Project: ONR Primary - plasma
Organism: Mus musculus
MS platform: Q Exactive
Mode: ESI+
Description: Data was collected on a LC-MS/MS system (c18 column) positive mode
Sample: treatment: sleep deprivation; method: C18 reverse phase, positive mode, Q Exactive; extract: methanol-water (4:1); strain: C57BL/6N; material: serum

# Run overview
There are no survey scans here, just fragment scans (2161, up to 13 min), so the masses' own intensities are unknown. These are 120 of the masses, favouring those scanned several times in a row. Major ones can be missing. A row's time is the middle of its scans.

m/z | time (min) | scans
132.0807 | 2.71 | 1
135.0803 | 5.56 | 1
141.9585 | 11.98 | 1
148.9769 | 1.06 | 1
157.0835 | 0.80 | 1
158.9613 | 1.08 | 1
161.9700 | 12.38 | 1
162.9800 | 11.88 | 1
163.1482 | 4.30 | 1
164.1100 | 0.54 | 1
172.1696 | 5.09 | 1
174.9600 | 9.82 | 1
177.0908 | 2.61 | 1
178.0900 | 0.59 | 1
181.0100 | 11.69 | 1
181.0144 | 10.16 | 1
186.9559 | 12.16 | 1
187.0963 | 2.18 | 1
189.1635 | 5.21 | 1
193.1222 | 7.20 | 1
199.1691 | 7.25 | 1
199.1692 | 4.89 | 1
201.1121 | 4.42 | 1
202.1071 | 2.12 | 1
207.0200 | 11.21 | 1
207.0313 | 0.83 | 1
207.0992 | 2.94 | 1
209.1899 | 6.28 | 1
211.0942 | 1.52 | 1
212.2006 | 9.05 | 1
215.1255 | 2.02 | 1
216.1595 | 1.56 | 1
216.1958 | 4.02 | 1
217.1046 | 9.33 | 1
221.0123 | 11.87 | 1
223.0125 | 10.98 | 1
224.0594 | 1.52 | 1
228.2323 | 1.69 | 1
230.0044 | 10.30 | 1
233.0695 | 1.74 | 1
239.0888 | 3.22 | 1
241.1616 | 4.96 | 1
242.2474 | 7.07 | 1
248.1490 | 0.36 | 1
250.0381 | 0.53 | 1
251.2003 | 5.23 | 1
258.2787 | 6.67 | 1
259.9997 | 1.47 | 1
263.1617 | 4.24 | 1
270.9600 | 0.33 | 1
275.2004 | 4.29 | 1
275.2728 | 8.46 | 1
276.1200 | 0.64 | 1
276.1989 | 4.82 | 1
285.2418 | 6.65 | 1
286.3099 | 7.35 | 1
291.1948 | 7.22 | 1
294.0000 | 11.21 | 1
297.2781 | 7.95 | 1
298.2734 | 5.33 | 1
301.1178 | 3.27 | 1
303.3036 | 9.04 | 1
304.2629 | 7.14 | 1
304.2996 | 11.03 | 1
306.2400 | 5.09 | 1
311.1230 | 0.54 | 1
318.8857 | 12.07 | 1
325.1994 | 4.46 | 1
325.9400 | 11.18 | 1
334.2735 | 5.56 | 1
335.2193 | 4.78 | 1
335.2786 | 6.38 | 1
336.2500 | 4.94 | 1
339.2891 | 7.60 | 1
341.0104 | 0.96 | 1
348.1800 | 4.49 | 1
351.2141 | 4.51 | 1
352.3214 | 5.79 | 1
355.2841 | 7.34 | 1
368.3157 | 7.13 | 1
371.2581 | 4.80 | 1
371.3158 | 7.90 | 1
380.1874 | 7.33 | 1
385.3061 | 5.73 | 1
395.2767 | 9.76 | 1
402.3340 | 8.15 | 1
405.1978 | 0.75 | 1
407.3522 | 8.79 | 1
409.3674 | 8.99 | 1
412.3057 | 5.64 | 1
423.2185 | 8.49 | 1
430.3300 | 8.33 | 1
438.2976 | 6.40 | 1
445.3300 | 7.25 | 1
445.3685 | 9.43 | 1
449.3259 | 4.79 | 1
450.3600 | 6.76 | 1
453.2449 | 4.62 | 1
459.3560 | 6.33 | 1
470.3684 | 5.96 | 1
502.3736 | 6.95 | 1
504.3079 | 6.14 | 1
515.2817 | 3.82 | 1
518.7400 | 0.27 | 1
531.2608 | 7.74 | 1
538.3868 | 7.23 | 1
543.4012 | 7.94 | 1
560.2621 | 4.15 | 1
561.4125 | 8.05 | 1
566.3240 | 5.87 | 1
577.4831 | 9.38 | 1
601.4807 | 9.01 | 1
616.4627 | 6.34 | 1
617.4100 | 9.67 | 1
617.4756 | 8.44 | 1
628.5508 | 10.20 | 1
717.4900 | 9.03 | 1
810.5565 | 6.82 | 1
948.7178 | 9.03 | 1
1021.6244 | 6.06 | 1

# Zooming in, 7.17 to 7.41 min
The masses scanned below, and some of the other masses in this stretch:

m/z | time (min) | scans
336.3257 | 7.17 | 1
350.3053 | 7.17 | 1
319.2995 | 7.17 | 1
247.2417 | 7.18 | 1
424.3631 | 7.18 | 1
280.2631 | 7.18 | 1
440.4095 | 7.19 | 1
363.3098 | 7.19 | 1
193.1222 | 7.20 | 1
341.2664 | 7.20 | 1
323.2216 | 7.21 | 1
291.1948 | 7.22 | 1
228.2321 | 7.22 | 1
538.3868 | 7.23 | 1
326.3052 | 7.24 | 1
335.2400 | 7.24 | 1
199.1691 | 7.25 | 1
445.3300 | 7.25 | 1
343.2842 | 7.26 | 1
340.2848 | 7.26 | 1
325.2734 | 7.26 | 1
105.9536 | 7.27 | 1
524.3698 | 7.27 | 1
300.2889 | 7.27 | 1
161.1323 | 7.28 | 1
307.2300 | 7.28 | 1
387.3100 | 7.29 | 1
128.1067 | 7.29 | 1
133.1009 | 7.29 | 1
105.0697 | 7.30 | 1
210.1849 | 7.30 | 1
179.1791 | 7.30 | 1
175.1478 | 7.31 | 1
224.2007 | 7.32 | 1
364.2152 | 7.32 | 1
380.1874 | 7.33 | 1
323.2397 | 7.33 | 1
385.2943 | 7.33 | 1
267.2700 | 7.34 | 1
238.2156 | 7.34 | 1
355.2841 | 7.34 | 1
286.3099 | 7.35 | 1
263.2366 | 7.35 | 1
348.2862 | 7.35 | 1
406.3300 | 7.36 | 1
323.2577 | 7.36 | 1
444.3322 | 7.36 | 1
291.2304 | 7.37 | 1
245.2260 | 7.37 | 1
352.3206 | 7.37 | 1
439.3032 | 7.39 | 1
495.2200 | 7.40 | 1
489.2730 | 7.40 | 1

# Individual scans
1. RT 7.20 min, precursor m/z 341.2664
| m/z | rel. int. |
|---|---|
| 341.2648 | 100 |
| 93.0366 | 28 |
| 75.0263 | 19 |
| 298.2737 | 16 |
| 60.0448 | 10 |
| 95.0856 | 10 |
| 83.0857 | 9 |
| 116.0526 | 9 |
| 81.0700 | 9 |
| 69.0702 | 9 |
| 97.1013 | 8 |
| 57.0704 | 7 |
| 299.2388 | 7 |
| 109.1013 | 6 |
Ion formula C18H38NaO4+; adduct and structure open. Another ion of the same compound would help confirm this.

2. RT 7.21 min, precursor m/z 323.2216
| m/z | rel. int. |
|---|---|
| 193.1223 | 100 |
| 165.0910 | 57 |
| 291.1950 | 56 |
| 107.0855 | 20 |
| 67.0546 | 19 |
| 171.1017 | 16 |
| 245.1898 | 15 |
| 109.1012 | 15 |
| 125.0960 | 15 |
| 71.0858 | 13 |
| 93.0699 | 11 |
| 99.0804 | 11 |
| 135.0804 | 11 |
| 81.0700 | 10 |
Ion formula C19H31O4+; adduct and structure open. Confidence 1.00.
Assigned peaks: 291.1950 C18H27O3+ | 245.1898 C17H25O+ | 193.1223 C12H17O2+ | 171.1017 C9H15O3+ | 165.0910 C10H13O2+ | 135.0804 C9H11O+ | 125.0960 C8H13O+ | 109.1012 C8H13+ | 107.0855 C8H11+ | 99.0804 C6H11O+ | 93.0699 C7H9+ | 81.0700 C6H9+ | 71.0858 C5H11+ | 67.0546 C5H7+

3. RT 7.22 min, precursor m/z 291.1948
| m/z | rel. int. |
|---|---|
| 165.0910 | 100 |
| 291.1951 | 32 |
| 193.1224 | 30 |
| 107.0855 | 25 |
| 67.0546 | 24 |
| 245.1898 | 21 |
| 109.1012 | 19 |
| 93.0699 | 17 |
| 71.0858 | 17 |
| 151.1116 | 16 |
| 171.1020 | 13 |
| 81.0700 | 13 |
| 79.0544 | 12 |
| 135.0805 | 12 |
Ion formula C18H27O3+; adduct and structure open. Confidence 0.98.
Assigned peaks: 291.1951 precursor | 245.1898 C17H25O+ | 193.1224 C12H17O2+ | 171.1020 C9H15O3+ | 165.0910 C10H13O2+ | 151.1116 C10H15O+ | 135.0805 C9H11O+ | 109.1012 C8H13+ | 107.0855 C8H11+ | 93.0699 C7H9+ | 81.0700 C6H9+ | 79.0544 C6H7+ | 71.0858 C5H11+ | 67.0546 C5H7+

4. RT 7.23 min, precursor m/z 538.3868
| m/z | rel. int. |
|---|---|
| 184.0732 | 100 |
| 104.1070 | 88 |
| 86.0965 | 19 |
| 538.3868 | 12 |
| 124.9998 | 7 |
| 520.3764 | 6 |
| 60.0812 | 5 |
Level 3: LPC 19:0 | C27H56NO7P | [M+H]+.
Assigned peaks: 538.3868 precursor | 520.3764 C27H55NO6P+ | 184.0732 C5H15NO4P+ | 124.9998 C2H6O4P+ | 104.1070 C5H14NO+ | 86.0965 C5H12N+ | 60.0812 C3H10N+

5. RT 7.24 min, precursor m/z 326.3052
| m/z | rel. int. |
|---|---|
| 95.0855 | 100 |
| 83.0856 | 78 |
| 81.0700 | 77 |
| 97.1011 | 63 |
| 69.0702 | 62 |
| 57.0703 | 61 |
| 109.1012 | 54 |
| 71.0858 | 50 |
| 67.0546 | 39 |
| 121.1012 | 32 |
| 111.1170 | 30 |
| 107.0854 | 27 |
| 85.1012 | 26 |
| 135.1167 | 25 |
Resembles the [M+H]+ spectrum of FA 18:1 amide (m/z 282.2791); the precursor differs by +C2H4O. (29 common, 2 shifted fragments) So [M+H]+ of C20H39NO2. The formula is firmer than the structure.
Assigned peaks: 135.1167 C10H15+ | 121.1012 C9H13+ | 111.1170 C8H15+ | 109.1012 C8H13+ | 107.0854 C8H11+ | 97.1011 C7H13+ | 95.0855 C7H11+ | 85.1012 C6H13+ | 83.0856 C6H11+ | 81.0700 C6H9+ | 71.0858 C5H11+ | 69.0702 C5H9+ | 67.0546 C5H7+ | 57.0703 C4H9+

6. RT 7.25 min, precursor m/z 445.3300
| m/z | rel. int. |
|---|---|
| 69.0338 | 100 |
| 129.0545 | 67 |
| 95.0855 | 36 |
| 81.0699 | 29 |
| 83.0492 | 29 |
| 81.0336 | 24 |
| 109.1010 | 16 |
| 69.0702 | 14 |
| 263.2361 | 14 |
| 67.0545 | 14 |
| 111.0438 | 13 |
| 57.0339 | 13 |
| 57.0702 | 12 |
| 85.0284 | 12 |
Tentative composition C28H45O4+. Confidence 0.80.
Assigned peaks: 263.2361 C18H31O+ | 129.0545 C6H9O3+ | 111.0438 C6H7O2+ | 109.1010 C8H13+ | 95.0855 C7H11+ | 85.0284 C4H5O2+ | 83.0492 C5H7O+ | 81.0699 C6H9+ | 81.0336 C5H5O+ | 69.0702 C5H9+ | 69.0338 C4H5O+ | 67.0545 C5H7+ | 57.0702 C4H9+ | 57.0339 C3H5O+

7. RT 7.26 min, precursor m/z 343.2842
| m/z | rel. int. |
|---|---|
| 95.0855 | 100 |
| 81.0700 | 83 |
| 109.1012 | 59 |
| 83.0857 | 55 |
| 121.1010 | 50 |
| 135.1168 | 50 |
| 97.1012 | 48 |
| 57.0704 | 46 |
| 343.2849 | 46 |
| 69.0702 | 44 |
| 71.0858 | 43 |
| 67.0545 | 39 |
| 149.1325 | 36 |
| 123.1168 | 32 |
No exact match. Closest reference: 16-hydroxypalmitic acid, O=C(O)CCCCCCCCCCCCCCCO ([M+H-H2O]+ 255.2319), shifted by +88.0524 (+C4H8O2). (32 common, 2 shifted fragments) That gives C20H39O4+. The scaffold is a hypothesis.
Assigned peaks: 343.2849 precursor | 149.1325 C11H17+ | 135.1168 C10H15+ | 123.1168 C9H15+ | 121.1010 C9H13+ | 109.1012 C8H13+ | 97.1012 C7H13+ | 95.0855 C7H11+ | 83.0857 C6H11+ | 81.0700 C6H9+ | 71.0858 C5H11+ | 69.0702 C5H9+ | 67.0545 C5H7+ | 57.0704 C4H9+

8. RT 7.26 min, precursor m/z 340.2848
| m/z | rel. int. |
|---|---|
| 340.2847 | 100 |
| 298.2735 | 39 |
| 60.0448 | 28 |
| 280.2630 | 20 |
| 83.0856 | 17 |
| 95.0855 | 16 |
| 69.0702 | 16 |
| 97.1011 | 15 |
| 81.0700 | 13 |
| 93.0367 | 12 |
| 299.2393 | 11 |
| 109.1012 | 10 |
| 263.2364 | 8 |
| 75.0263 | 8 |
Likely formula C20H37NO3 ([M+H]+, ion C20H38NO3+). Confidence 0.79.
Assigned peaks: 340.2847 precursor | 298.2735 C18H36NO2+ | 280.2630 C18H34NO+ | 263.2364 C18H31O+ | 109.1012 C8H13+ | 97.1011 C7H13+ | 95.0855 C7H11+ | 83.0856 C6H11+ | 81.0700 C6H9+ | 69.0702 C5H9+ | 60.0448 C2H6NO+

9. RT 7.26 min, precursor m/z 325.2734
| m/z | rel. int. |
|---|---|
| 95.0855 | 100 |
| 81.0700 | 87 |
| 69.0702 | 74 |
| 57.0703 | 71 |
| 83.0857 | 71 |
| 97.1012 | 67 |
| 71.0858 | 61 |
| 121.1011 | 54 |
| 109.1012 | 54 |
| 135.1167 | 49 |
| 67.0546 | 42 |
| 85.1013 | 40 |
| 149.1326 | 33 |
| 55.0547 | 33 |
Level 3: related to the [M+H-H2O]+ ion of 16-hydroxypalmitic acid, O=C(O)CCCCCCCCCCCCCCCO, with +C4H6O (+70.0419 Da). (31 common, 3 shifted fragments) That gives C20H37O3+. The link is tentative.
Assigned peaks: 149.1326 C11H17+ | 135.1167 C10H15+ | 121.1011 C9H13+ | 109.1012 C8H13+ | 97.1012 C7H13+ | 95.0855 C7H11+ | 85.1013 C6H13+ | 83.0857 C6H11+ | 81.0700 C6H9+ | 71.0858 C5H11+ | 69.0702 C5H9+ | 67.0546 C5H7+ | 57.0703 C4H9+ | 55.0547 C4H7+

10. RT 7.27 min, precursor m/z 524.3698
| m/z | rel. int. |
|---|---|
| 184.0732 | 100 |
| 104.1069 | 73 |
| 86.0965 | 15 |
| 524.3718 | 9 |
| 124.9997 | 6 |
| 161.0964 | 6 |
Fragments are those of a lysophosphatidylcholine. Mass fits LPC 18:0, C26H54NO7P, as [M+H]+. The spectrum gives chain length, not branching or attachment site.
Assigned peaks: 524.3718 precursor | 184.0732 C5H15NO4P+ | 161.0964 C11H13O+ | 124.9997 C2H6O4P+ | 104.1069 C5H14NO+ | 86.0965 C5H12N+

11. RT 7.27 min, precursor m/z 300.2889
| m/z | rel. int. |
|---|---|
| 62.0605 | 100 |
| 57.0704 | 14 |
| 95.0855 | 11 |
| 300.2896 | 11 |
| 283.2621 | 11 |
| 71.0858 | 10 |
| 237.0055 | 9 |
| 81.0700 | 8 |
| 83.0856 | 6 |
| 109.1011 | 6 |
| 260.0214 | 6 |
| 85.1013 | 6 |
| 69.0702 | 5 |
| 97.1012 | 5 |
C18H37NO2, seen as [M+H]+. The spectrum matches Palmitoylethanolamide, CCCCCCCCCCCCCCCC(=O)NCCO (MSI level 2). Lipid shorthand: NAE 16:0. The spectrum does not place double bonds or branches.
Assigned peaks: 300.2896 precursor | 283.2621 C18H35O2+ | 109.1011 C8H13+ | 97.1012 C7H13+ | 95.0855 C7H11+ | 85.1013 C6H13+ | 83.0856 C6H11+ | 81.0700 C6H9+ | 71.0858 C5H11+ | 69.0702 C5H9+ | 62.0605 C2H8NO+ | 57.0704 C4H9+

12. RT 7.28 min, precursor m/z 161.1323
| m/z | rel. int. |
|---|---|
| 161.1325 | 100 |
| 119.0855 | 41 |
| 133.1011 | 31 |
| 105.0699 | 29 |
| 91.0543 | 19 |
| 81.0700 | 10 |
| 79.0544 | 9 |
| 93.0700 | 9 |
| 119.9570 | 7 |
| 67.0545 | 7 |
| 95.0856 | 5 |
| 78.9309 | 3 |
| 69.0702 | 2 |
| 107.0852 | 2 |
Ion formula C12H17+; adduct and structure open. Possibly formed in the source. Confidence 0.99.
Assigned peaks: 161.1325 precursor | 133.1011 C10H13+ | 119.0855 C9H11+ | 107.0852 C8H11+ | 105.0699 C8H9+ | 95.0856 C7H11+ | 93.0700 C7H9+ | 91.0543 C7H7+ | 81.0700 C6H9+ | 79.0544 C6H7+ | 69.0702 C5H9+ | 67.0545 C5H7+

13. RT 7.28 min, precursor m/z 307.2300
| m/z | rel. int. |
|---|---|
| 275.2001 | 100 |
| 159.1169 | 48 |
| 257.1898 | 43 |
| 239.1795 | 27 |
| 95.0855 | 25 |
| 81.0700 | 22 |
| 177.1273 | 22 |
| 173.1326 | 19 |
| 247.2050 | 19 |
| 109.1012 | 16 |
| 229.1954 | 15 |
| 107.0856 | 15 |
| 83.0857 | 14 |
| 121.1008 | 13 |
By mass alone: 107.0856 C8H11+, 95.0855 C7H11+, 83.0857 C6H11+, 81.0700 C6H9+. No formula scored well. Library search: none.

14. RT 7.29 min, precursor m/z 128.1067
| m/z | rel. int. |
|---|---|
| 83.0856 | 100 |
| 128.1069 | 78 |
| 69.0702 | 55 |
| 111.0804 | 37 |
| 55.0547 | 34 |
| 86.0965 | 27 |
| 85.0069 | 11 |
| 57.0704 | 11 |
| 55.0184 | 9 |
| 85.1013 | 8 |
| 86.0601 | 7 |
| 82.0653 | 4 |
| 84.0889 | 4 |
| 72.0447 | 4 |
Ion formula C7H14NO+; adduct and structure open. Confidence 1.00.
Assigned peaks: 128.1069 precursor | 111.0804 C7H11O+ | 86.0965 C5H12N+ | 86.0601 C4H8NO+ | 85.1013 C6H13+ | 83.0856 C6H11+ | 82.0653 C5H8N+ | 69.0702 C5H9+ | 57.0704 C4H9+ | 55.0547 C4H7+ | 55.0184 C3H3O+

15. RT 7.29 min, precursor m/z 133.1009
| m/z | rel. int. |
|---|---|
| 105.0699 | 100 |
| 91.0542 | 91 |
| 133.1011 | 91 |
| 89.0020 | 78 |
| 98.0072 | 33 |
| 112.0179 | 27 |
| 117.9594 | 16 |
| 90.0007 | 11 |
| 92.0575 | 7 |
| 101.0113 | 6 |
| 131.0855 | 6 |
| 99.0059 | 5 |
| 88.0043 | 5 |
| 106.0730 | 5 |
Ion formula C10H13+; adduct and structure open. Confidence 1.00.
Assigned peaks: 133.1011 precursor | 105.0699 C8H9+ | 91.0542 C7H7+

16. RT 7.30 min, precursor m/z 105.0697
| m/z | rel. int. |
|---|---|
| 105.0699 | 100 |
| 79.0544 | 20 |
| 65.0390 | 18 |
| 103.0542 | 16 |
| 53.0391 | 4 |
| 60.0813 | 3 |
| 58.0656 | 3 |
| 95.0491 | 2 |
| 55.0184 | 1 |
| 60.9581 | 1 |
Ion formula C8H9+; adduct and structure open. Confidence 1.00.
Assigned peaks: 105.0699 precursor | 79.0544 C6H7+ | 65.0390 C5H5+ | 53.0391 C4H5+

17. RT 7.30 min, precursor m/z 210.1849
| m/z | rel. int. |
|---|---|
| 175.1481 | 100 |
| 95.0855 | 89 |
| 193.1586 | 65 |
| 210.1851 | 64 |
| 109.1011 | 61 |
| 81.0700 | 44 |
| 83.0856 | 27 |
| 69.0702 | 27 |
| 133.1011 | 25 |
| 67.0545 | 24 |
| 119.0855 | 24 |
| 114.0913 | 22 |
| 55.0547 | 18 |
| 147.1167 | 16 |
Ion formula C13H24NO+; adduct and structure open. Confidence 0.96.
Assigned peaks: 210.1851 precursor | 193.1586 C13H21O+ | 175.1481 C13H19+ | 147.1167 C11H15+ | 133.1011 C10H13+ | 114.0913 C6H12NO+ | 109.1011 C8H13+ | 95.0855 C7H11+ | 83.0856 C6H11+ | 81.0700 C6H9+ | 69.0702 C5H9+ | 67.0545 C5H7+ | 55.0547 C4H7+

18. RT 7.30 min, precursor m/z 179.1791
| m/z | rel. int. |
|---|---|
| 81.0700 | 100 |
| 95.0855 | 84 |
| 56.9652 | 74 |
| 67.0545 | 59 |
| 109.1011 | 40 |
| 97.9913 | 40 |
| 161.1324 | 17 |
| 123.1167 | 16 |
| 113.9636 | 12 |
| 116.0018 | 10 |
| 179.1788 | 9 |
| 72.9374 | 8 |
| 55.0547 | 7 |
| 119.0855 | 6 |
Ion formula C13H23+; adduct and structure open. Confidence 1.00.
Assigned peaks: 179.1788 precursor | 123.1167 C9H15+ | 109.1011 C8H13+ | 95.0855 C7H11+ | 81.0700 C6H9+ | 67.0545 C5H7+ | 55.0547 C4H7+

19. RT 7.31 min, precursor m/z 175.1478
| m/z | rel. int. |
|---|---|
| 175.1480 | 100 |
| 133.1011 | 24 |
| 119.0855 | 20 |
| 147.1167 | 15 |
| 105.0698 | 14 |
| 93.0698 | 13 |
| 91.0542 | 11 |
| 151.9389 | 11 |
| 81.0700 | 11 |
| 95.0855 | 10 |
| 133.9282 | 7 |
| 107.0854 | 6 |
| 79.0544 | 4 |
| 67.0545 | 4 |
Ion formula C13H19+; adduct and structure open. Confidence 1.00.
Assigned peaks: 175.1480 precursor | 147.1167 C11H15+ | 133.1011 C10H13+ | 119.0855 C9H11+ | 107.0854 C8H11+ | 105.0698 C8H9+ | 95.0855 C7H11+ | 93.0698 C7H9+ | 91.0542 C7H7+ | 81.0700 C6H9+ | 79.0544 C6H7+ | 67.0545 C5H7+
Possible structures for C13H20O [M+H-H2O]+ (probability): 2,5,5-trimethyl-1,3,6,7-tetrahydronaphthalen-2-ol, CC1(O)CC=C2C(=CCCC2(C)C)C1, p=12% | CC1=CC2=CC(O)CC(C)(C)C2CC1 (in silico), p=3% | none of these, p=85%

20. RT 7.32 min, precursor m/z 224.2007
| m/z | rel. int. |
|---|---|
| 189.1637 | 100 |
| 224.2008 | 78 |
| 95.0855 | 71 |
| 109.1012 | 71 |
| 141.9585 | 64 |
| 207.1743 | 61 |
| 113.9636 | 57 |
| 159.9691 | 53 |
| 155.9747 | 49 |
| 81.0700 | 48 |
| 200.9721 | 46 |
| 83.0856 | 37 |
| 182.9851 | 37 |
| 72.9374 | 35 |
Ion formula C14H26NO+; adduct and structure open. Confidence 0.98.
Assigned peaks: 224.2008 precursor | 207.1743 C14H23O+ | 189.1637 C14H21+ | 109.1012 C8H13+ | 95.0855 C7H11+ | 83.0856 C6H11+ | 81.0700 C6H9+

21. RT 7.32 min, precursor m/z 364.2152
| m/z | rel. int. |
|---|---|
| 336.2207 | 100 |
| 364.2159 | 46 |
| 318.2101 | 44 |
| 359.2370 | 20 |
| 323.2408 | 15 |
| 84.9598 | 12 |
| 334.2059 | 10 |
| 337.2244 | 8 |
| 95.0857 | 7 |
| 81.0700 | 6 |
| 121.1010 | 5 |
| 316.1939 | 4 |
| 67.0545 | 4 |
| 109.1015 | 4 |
Neutral losses: CO to 336.2207, CH2O to 334.2059, CH2O2 to 318.2101. Ranked ion formulas (unconfirmed): C17H34NO5S+ 0.72. The first would be C17H33NO5S as [M+H]+. If C17H34NO5S+: peaks explained: 336.2207 C16H34NO4S+, 334.2059 C16H32NO4S+, 318.2101 C16H32NO3S+, 316.1939 C16H30NO3S+, 121.1010 C9H13+, 95.0857 C7H11+, 81.0700 C6H9+. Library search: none.

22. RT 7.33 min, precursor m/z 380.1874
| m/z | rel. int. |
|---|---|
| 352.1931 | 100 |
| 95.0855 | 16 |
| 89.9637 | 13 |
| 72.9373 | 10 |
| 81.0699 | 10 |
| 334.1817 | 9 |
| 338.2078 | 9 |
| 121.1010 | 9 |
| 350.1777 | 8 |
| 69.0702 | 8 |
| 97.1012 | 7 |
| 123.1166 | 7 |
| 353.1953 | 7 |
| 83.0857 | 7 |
Neutral losses: CO to 352.1931. By mass alone: 123.1166 C9H15+, 121.1010 C9H13+, 97.1012 C7H13+, 95.0855 C7H11+, 83.0857 C6H11+, 81.0699 C6H9+, 69.0702 C5H9+. No formula scored well. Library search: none.

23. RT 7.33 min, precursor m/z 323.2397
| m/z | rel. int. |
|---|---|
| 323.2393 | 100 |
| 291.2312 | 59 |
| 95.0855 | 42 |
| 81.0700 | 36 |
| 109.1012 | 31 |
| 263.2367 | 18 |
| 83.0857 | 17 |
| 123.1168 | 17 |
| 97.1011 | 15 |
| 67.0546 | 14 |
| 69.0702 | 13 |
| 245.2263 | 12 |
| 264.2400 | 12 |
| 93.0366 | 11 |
By mass alone: 123.1168 C9H15+, 109.1012 C8H13+, 97.1011 C7H13+, 95.0855 C7H11+, 83.0857 C6H11+, 81.0700 C6H9+, 69.0702 C5H9+, 67.0546 C5H7+. No formula scored well. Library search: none.

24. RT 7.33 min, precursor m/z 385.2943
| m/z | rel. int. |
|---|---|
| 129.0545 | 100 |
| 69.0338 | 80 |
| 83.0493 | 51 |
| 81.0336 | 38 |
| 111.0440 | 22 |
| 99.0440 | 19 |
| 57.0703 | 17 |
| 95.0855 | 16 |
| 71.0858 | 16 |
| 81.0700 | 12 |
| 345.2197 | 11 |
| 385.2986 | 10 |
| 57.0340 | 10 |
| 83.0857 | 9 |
Tentatively Span 40, CCCCCCCCCCCCCCCC(=O)OCC(O)C1OCC(O)C1O or a related isomer (C22H42O6, [M+H-H2O]+). Confidence 0.64.
Assigned peaks: 385.2986 precursor | 129.0545 C6H9O3+ | 111.0440 C6H7O2+ | 99.0440 C5H7O2+ | 95.0855 C7H11+ | 83.0857 C6H11+ | 83.0493 C5H7O+ | 81.0700 C6H9+ | 81.0336 C5H5O+ | 71.0858 C5H11+ | 69.0338 C4H5O+ | 57.0703 C4H9+ | 57.0340 C3H5O+

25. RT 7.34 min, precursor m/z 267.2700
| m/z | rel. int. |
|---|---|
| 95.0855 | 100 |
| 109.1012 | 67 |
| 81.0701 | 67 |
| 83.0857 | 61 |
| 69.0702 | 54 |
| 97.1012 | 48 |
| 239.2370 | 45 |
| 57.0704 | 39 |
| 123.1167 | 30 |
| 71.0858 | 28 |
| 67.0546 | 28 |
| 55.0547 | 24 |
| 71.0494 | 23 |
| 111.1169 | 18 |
By mass alone: 123.1167 C9H15+, 111.1169 C8H15+, 109.1012 C8H13+, 97.1012 C7H13+, 95.0855 C7H11+, 83.0857 C6H11+, 81.0701 C6H9+, 71.0858 C5H11+, 71.0494 C4H7O+, 69.0702 C5H9+, 67.0546 C5H7+, 57.0704 C4H9+, 55.0547 C4H7+. No formula scored well. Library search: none.

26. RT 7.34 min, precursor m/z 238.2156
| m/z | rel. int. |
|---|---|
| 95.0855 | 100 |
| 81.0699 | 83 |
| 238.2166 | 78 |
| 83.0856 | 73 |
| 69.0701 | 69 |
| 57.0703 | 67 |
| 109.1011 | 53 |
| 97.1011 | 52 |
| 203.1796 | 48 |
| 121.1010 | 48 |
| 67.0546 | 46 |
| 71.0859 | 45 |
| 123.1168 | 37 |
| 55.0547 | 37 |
Ion formula C15H28NO+; adduct and structure open. Confidence 0.97.
Assigned peaks: 238.2166 precursor | 203.1796 C15H23+ | 123.1168 C9H15+ | 121.1010 C9H13+ | 109.1011 C8H13+ | 97.1011 C7H13+ | 95.0855 C7H11+ | 83.0856 C6H11+ | 81.0699 C6H9+ | 71.0859 C5H11+ | 69.0701 C5H9+ | 67.0546 C5H7+ | 57.0703 C4H9+ | 55.0547 C4H7+

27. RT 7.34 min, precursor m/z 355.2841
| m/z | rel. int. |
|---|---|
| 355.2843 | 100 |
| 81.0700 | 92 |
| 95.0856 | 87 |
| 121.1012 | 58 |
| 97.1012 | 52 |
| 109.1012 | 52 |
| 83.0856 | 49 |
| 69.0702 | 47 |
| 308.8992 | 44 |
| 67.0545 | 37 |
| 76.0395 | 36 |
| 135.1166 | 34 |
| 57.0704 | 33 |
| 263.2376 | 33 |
Ion formula C21H39O4+; adduct and structure open. Confidence 1.00.
Assigned peaks: 355.2843 precursor | 263.2376 C18H31O+ | 135.1166 C10H15+ | 121.1012 C9H13+ | 109.1012 C8H13+ | 97.1012 C7H13+ | 95.0856 C7H11+ | 83.0856 C6H11+ | 81.0700 C6H9+ | 69.0702 C5H9+ | 67.0545 C5H7+ | 57.0704 C4H9+

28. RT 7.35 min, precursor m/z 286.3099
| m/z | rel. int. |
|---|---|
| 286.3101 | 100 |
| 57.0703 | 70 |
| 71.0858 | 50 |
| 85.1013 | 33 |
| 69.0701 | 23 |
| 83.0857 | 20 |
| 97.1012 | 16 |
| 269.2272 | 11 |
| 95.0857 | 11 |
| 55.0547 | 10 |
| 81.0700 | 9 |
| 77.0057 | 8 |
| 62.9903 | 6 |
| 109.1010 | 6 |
Ion formula C18H40NO+; adduct and structure open. Confidence 1.00.
Assigned peaks: 286.3101 precursor | 109.1010 C8H13+ | 97.1012 C7H13+ | 95.0857 C7H11+ | 85.1013 C6H13+ | 83.0857 C6H11+ | 81.0700 C6H9+ | 71.0858 C5H11+ | 69.0701 C5H9+ | 57.0703 C4H9+ | 55.0547 C4H7+

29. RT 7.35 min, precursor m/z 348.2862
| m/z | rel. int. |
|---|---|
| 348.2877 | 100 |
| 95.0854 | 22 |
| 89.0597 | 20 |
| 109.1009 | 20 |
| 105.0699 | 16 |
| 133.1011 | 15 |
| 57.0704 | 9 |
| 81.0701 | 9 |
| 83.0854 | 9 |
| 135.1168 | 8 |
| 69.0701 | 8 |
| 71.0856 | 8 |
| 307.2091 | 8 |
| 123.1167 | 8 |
By mass alone: 135.1168 C10H15+, 133.1011 C10H13+, 123.1167 C9H15+, 109.1009 C8H13+, 105.0699 C8H9+, 95.0854 C7H11+, 89.0597 C4H9O2+, 83.0854 C6H11+, 81.0701 C6H9+, 71.0856 C5H11+, 69.0701 C5H9+, 57.0704 C4H9+. Ranked ion formulas (unconfirmed): C17H38N3O4+ 0.13. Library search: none.

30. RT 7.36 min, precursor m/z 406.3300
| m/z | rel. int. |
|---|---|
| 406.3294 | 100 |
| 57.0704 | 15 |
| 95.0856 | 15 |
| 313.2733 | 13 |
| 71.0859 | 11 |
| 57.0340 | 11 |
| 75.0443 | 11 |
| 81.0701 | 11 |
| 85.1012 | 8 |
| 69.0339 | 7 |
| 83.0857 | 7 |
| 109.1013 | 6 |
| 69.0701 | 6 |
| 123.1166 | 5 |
By mass alone: 123.1166 C9H15+, 109.1013 C8H13+, 95.0856 C7H11+, 85.1012 C6H13+, 83.0857 C6H11+, 81.0701 C6H9+, 75.0443 C3H7O2+, 71.0859 C5H11+, 69.0701 C5H9+, 69.0339 C4H5O+, 57.0704 C4H9+, 57.0340 C3H5O+. Ranked ion formulas (unconfirmed): C25H44NO3+ 0.48. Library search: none.

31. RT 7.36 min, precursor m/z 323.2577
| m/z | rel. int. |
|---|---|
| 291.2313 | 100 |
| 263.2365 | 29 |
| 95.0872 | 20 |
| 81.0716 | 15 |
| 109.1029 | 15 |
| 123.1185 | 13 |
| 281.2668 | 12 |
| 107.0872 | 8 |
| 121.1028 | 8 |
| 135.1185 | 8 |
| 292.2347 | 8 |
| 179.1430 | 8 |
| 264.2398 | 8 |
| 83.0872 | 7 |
Ion formula C20H35O3+; adduct and structure open. A better scan would help confirm this. Confidence 0.95.
Assigned peaks: 291.2313 C19H31O2+ | 263.2365 C18H31O+ | 179.1430 C12H19O+

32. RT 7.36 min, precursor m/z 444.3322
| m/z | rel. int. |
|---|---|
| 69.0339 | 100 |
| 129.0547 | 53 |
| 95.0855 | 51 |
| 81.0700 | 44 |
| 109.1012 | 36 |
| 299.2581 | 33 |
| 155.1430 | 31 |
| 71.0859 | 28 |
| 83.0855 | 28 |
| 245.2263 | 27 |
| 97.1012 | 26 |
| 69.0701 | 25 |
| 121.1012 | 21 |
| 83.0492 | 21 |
Likely formula C24H42O6 ([M+NH4]+, ion C24H46NO6+). Confidence 0.98.
Assigned peaks: 299.2581 C18H35O3+ | 155.1430 C10H19O+ | 129.0547 C6H9O3+ | 121.1012 C9H13+ | 109.1012 C8H13+ | 97.1012 C7H13+ | 95.0855 C7H11+ | 83.0855 C6H11+ | 83.0492 C5H7O+ | 81.0700 C6H9+ | 71.0859 C5H11+ | 69.0701 C5H9+ | 69.0339 C4H5O+
Possible structures for C24H42O6 [M+NH4]+ (probability): CCCCCCCCC1OC1CCCCCCCC(=O)OC1COC2C(O)COC12 (in silico), p=11% | CCCCCCC(O)CC=CCCCCCCCC(=O)OC1COC2C(O)COC12, p=7% | none of these, p=82%

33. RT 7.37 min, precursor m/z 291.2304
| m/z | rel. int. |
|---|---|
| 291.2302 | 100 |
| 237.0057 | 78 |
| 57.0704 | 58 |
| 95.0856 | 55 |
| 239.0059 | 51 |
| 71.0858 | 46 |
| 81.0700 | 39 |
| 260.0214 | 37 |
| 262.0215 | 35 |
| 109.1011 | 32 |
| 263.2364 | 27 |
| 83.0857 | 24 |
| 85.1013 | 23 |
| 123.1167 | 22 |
Tentative composition C19H31O2+. A better scan would help confirm this. Confidence 0.61.
Assigned peaks: 291.2302 precursor | 263.2364 C18H31O+ | 123.1167 C9H15+ | 109.1011 C8H13+ | 95.0856 C7H11+ | 85.1013 C6H13+ | 83.0857 C6H11+ | 81.0700 C6H9+ | 71.0858 C5H11+ | 57.0704 C4H9+

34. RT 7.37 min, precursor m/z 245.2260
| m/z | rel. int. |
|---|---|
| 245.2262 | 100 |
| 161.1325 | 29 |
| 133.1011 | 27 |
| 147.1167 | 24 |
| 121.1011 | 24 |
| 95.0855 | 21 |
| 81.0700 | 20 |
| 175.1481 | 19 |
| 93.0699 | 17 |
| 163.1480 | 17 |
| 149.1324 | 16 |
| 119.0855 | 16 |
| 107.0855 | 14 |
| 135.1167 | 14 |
Ion formula C18H29+; adduct and structure open. Confidence 1.00.
Assigned peaks: 245.2262 precursor | 175.1481 C13H19+ | 163.1480 C12H19+ | 161.1325 C12H17+ | 149.1324 C11H17+ | 147.1167 C11H15+ | 135.1167 C10H15+ | 133.1011 C10H13+ | 121.1011 C9H13+ | 119.0855 C9H11+ | 107.0855 C8H11+ | 95.0855 C7H11+ | 93.0699 C7H9+ | 81.0700 C6H9+

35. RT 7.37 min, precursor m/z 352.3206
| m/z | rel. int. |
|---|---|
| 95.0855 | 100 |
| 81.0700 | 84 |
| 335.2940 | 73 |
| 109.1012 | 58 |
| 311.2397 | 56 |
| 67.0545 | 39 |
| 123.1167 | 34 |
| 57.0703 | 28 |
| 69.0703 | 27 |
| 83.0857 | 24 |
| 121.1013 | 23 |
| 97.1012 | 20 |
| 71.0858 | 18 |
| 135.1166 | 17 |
Likely formula C22H38O2 ([M+NH4]+, ion C22H42NO2+). Confidence 0.90.
Assigned peaks: 335.2940 C22H39O2+ | 135.1166 C10H15+ | 123.1167 C9H15+ | 121.1013 C9H13+ | 109.1012 C8H13+ | 97.1012 C7H13+ | 95.0855 C7H11+ | 83.0857 C6H11+ | 81.0700 C6H9+ | 71.0858 C5H11+ | 69.0703 C5H9+ | 67.0545 C5H7+ | 57.0703 C4H9+

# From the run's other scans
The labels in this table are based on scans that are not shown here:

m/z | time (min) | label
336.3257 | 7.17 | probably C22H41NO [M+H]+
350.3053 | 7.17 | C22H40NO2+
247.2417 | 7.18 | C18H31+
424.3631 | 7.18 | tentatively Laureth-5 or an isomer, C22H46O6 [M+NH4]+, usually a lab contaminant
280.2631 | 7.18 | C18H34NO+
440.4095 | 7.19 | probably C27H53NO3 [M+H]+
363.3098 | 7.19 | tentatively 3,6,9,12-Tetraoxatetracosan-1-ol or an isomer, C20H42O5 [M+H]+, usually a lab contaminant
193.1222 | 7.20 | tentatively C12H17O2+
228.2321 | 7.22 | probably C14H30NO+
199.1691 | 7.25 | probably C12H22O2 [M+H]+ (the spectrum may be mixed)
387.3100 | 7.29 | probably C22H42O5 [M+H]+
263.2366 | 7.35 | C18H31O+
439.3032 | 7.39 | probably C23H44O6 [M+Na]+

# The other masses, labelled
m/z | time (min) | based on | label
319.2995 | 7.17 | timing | probably [M+H-NH3]+ of the molecule that gives 336.3257 (C22H41NO)
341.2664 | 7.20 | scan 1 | probably C18H38NaO4+
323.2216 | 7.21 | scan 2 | C19H31O4+
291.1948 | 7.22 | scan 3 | C18H27O3+
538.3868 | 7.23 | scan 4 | LPC 19:0, C27H56NO7P [M+H]+
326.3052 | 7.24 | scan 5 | probably C20H39NO2 [M+H]+
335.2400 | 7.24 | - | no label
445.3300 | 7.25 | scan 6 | tentatively C28H45O4+
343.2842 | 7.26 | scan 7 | C20H39O4+
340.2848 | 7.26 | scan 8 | probably C20H37NO3 [M+H]+
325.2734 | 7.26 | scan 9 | C20H37O3+
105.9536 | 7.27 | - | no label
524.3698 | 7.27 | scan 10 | LPC 18:0, C26H54NO7P [M+H]+
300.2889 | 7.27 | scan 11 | putatively Palmitoylethanolamide or an isomer, C18H37NO2 [M+H]+
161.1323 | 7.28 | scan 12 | C12H17+
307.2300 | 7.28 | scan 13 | no label
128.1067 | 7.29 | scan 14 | C7H14NO+
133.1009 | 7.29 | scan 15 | C10H13+
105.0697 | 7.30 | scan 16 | C8H9+
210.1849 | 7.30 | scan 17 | C13H24NO+
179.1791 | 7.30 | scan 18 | C13H23+
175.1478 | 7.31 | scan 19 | C13H19+
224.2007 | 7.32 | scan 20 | C14H26NO+
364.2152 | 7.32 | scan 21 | no label
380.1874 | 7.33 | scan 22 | no label
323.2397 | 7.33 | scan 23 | no label
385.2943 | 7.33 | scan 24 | tentatively Span 40 or an isomer, C22H42O6 [M+H-H2O]+, usually a lab contaminant
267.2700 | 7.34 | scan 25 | no label
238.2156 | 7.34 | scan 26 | C15H28NO+
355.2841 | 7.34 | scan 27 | C21H39O4+
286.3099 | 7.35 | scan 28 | C18H40NO+
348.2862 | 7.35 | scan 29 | no label
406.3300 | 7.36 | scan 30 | no label
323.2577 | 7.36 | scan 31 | probably C20H35O3+
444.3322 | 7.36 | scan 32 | probably C24H42O6 [M+NH4]+
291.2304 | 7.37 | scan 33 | tentatively C19H31O2+
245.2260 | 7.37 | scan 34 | C18H29+
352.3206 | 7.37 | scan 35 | probably C22H38O2 [M+NH4]+
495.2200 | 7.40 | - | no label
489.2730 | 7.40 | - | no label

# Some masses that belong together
- At 7.17 min, 2 masses probably come from one molecule, C22H41NO: 336.3257 [M+H]+ and 319.2995 [M+H-NH3]+.